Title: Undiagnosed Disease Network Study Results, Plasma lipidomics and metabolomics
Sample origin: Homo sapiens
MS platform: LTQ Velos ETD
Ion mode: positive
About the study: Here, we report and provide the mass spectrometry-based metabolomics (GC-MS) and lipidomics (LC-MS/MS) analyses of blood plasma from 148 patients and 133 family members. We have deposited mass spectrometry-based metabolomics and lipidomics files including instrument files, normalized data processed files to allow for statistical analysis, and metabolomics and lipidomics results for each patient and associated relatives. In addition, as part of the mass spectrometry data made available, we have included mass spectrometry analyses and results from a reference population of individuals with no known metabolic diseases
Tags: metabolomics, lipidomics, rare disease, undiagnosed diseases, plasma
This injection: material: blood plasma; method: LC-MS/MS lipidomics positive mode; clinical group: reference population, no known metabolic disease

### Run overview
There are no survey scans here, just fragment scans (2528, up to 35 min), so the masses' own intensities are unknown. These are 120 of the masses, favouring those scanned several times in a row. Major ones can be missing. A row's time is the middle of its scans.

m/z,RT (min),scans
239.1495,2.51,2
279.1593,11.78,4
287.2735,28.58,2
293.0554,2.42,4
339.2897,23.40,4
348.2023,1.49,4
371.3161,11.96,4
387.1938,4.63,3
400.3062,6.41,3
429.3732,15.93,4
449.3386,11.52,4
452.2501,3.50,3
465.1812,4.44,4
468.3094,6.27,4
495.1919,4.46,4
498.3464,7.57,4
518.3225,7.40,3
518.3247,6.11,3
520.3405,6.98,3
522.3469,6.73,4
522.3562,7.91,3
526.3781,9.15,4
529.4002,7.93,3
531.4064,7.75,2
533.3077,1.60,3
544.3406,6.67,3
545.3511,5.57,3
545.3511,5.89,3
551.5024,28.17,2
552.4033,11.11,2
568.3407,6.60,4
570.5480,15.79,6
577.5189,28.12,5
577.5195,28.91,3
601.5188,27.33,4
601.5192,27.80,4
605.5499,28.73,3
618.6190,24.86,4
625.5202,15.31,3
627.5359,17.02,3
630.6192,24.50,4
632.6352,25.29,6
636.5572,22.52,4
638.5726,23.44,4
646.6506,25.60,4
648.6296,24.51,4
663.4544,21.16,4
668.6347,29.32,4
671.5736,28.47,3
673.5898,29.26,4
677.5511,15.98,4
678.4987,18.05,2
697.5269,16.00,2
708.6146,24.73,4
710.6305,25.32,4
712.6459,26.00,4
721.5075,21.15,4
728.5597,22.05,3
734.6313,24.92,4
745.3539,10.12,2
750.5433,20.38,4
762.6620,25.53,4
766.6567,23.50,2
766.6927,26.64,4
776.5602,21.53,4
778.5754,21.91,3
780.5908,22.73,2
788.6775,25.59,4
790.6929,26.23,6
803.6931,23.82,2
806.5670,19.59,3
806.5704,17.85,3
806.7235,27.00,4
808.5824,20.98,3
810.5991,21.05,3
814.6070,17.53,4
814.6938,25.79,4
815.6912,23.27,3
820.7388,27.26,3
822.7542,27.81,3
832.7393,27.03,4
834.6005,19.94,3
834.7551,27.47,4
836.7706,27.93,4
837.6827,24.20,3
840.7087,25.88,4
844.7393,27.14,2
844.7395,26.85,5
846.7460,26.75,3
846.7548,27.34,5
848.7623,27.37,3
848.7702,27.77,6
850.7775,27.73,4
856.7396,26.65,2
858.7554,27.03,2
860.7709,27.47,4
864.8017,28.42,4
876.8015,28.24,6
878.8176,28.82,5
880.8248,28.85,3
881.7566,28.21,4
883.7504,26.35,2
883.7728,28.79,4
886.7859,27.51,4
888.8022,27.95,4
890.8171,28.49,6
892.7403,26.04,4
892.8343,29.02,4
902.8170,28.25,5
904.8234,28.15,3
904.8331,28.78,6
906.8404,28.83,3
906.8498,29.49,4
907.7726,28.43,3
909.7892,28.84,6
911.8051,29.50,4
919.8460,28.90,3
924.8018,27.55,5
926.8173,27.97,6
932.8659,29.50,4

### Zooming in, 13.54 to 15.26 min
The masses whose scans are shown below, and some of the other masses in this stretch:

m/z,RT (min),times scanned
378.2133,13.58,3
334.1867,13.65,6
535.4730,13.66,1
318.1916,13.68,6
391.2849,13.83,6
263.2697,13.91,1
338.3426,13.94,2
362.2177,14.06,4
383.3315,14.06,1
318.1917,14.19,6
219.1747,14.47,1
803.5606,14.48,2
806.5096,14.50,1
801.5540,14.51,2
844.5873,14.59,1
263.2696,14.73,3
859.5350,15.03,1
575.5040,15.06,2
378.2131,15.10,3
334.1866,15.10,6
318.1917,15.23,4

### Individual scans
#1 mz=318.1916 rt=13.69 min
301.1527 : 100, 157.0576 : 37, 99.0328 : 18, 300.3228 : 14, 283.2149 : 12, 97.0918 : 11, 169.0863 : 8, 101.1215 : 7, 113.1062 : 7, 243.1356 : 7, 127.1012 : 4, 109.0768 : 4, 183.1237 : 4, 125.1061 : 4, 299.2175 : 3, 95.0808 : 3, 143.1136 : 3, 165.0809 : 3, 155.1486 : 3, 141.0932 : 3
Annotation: The ion is C15H28NO6+. This scan alone may not settle the call.

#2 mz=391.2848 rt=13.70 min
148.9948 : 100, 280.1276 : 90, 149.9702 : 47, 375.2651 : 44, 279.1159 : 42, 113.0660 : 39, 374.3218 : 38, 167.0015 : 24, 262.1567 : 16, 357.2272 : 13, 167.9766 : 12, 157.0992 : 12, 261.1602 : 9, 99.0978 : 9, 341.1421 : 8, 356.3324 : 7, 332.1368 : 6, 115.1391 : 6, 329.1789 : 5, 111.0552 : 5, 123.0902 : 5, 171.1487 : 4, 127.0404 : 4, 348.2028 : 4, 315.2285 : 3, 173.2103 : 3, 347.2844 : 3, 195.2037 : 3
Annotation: Best ion formula, uncertain: C24H39O4+. This scan alone may not settle the call. Much of the strong signal is not assigned to this ion.

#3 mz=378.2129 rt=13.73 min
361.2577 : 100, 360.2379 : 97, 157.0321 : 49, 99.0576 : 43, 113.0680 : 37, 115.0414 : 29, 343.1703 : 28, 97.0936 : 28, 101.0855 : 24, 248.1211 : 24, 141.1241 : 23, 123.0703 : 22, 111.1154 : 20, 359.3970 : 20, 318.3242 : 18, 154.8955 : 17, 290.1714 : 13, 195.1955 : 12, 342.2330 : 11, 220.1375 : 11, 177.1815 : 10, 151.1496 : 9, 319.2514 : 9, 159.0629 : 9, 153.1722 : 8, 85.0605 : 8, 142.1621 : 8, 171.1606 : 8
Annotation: Best ion formula, uncertain: C17H32NO8+. This scan alone may not settle the call.

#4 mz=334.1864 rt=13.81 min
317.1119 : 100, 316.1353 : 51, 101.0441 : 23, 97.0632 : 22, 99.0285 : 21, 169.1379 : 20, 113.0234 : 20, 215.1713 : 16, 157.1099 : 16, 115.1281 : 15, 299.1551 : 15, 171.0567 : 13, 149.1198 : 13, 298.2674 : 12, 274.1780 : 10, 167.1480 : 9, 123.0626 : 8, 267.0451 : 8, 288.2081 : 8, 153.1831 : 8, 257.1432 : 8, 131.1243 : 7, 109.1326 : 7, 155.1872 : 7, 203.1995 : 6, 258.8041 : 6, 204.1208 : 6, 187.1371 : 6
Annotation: The ion is C15H28NO7+. This scan alone may not settle the call.

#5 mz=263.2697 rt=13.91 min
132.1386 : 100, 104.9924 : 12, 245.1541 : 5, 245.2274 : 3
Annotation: Best ion formula, uncertain: C14H35N2O2+.
Assigned peaks: 132.1386 C7H18NO+

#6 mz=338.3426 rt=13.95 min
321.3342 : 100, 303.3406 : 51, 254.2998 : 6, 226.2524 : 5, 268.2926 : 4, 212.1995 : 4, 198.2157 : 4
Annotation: Best ion formula, uncertain: C22H44NO+. This scan alone may not settle the call. Much of the strong signal is not assigned to this ion.

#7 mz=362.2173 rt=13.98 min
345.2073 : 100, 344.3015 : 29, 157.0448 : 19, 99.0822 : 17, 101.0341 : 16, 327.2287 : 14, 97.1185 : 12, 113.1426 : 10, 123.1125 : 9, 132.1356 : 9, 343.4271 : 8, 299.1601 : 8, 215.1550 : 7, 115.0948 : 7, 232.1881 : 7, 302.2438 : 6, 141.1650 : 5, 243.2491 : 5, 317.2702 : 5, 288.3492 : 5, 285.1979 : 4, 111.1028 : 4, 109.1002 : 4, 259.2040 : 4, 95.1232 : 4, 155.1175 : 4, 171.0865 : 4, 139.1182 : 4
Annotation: The ion is C17H32NO7+. This scan alone may not settle the call.

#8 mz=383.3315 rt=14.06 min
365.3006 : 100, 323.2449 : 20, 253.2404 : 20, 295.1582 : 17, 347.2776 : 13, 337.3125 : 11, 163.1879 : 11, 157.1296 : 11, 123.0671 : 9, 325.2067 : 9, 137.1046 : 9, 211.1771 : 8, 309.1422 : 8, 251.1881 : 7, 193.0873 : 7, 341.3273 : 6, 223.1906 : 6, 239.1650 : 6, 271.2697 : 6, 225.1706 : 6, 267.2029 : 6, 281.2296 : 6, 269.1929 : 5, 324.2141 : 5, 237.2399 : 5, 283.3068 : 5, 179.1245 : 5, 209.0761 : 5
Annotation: Best ion formula, uncertain: C27H43O+. This scan alone may not settle the call.

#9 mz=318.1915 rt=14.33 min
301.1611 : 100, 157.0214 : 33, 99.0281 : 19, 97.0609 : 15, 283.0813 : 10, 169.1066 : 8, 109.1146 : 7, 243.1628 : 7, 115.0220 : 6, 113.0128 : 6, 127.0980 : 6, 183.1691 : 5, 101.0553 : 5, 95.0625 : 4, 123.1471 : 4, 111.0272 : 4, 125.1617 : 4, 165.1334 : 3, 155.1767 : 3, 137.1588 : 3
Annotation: Best ion formula, uncertain: C15H28NO6+. This scan alone may not settle the call.

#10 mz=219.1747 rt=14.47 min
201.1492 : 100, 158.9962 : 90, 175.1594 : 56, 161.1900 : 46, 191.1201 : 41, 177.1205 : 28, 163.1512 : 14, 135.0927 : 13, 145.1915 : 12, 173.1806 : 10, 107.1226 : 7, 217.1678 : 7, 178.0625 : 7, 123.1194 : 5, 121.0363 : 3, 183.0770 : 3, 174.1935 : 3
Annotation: Best ion formula, uncertain: C15H23O+. This scan alone may not settle the call.

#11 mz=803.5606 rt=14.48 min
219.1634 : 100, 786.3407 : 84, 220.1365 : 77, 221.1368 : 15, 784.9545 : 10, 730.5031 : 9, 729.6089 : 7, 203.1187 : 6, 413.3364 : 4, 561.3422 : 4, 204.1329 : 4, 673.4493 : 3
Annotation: Best ion formula, uncertain: C48H73N4O6+. What was isolated is the M+2 isotope of that ion.

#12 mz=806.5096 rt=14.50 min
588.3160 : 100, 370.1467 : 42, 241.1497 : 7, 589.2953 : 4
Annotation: C48H69N3NaO6+; most likely C48H69N3O6 as [M+Na]+. No structure assigned. This scan alone may not settle the call.
Assigned peaks: 370.1467 C27H18N2+•; 588.3160 C33H45N2NaO6+•

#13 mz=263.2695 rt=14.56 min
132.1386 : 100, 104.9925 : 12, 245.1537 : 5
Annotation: Best ion formula, uncertain: C14H35N2O2+.
Assigned peaks: 132.1386 C7H18NO+

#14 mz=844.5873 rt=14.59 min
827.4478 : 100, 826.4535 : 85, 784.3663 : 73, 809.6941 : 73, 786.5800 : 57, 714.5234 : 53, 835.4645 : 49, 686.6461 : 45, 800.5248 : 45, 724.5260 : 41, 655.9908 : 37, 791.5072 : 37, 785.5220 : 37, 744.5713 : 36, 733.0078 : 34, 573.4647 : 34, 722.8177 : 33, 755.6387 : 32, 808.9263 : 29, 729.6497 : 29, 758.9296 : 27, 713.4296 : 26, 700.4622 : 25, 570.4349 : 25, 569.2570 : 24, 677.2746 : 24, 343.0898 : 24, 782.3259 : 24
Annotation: Best ion formula, uncertain: C49H83NO8P+. This scan alone may not settle the call.

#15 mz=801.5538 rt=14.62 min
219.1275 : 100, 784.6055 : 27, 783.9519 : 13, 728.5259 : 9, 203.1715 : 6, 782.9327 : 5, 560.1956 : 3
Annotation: Elutes with scan 12, and the two masses fit one molecule, C48H69N3O6, as [M+Na]+ there and [M+NH4]+ here. That would make the ion C48H73N4O6+.

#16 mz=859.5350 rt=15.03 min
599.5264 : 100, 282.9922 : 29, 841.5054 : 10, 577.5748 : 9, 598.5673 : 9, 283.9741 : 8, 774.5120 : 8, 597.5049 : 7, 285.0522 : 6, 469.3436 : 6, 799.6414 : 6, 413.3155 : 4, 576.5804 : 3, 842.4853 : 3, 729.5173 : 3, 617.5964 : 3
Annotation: C45H80O13P+; most likely C45H79O13P as [M+H]+. No structure assigned. This scan alone may not settle the call.
Assigned peaks: 285.0522 C12H14O6P+; 469.3436 C27H50O4P+; 597.5049 C43H65O+; 599.5264 C36H71O6+

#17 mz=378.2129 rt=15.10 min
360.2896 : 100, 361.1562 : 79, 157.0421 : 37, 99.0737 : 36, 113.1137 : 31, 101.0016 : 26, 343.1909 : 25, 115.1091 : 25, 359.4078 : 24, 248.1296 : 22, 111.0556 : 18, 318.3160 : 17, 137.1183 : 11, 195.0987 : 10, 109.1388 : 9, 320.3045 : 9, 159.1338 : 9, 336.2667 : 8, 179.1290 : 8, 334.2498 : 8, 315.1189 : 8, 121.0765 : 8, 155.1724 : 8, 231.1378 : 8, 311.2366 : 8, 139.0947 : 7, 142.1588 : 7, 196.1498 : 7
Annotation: Low-mass fragments fit 142.1588 C9H20N+, 121.0765 C7H9N2+, 111.0556 C5H7N2O+.

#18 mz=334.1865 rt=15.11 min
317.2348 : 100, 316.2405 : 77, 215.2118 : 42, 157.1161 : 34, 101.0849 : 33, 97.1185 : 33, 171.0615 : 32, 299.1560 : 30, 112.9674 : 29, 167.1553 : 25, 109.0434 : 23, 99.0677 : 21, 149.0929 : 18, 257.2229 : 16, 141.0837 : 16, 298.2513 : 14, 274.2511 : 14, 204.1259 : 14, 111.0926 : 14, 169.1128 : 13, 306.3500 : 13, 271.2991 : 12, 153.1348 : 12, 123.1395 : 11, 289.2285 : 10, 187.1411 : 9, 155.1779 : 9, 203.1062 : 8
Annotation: Low-mass fragments fit 149.0929 C5H13N2O3+.

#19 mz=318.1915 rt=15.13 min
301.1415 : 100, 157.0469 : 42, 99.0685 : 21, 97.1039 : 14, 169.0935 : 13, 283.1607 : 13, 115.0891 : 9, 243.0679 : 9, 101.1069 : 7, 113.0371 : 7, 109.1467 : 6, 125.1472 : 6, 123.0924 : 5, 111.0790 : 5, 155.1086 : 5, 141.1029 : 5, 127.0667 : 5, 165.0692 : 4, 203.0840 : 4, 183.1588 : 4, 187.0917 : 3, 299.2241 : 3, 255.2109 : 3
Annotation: The ion is C15H28NO6+. This scan alone may not settle the call. Much of the strong signal is not assigned to this ion.

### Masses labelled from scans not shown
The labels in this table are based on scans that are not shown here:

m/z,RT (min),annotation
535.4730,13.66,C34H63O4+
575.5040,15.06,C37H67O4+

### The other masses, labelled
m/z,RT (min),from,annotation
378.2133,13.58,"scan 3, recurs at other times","tentatively C17H32NO8+ (perhaps background, or a peak's tail)"
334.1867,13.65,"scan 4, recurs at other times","probably C15H28NO7+ (perhaps background, or a peak's tail)"
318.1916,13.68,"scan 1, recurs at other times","probably C15H28NO6+ (perhaps background, or a peak's tail)"
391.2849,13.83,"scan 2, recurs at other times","tentatively C24H39O4+ (the spectrum may be mixed) (perhaps background, or a peak's tail)"
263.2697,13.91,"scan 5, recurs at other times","tentatively C14H35N2O2+ (perhaps background, or a peak's tail)"
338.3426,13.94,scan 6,tentatively C22H44NO+ (the spectrum may be mixed)
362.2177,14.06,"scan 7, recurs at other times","probably C17H32NO7+ (perhaps background, or a peak's tail)"
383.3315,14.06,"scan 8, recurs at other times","tentatively C27H43O+ (perhaps background, or a peak's tail)"
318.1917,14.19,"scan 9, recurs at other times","tentatively C15H28NO6+ (perhaps background, or a peak's tail)"
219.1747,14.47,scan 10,tentatively C15H23O+
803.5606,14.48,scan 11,perhaps an isotope peak of C48H73N4O6+
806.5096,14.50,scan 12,probably C48H69N3O6 [M+Na]+
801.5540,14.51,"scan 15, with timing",probably [M+NH4]+ of the molecule that gives 806.5096 (C48H69N3O6)
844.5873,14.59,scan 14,tentatively C49H83NO8P+
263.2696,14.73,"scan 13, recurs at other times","tentatively C14H35N2O2+ (perhaps background, or a peak's tail)"
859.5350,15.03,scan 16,probably C45H79O13P [M+H]+
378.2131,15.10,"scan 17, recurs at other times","unknown (perhaps background, or a peak's tail)"
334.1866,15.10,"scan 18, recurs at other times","unknown (perhaps background, or a peak's tail)"
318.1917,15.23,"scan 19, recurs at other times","probably C15H28NO6+ (the spectrum may be mixed) (perhaps background, or a peak's tail)"

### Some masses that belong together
- At 14.50 min, 2 masses probably come from one molecule, C48H69N3O6: 806.5096 [M+Na]+ and 801.5540 [M+NH4]+.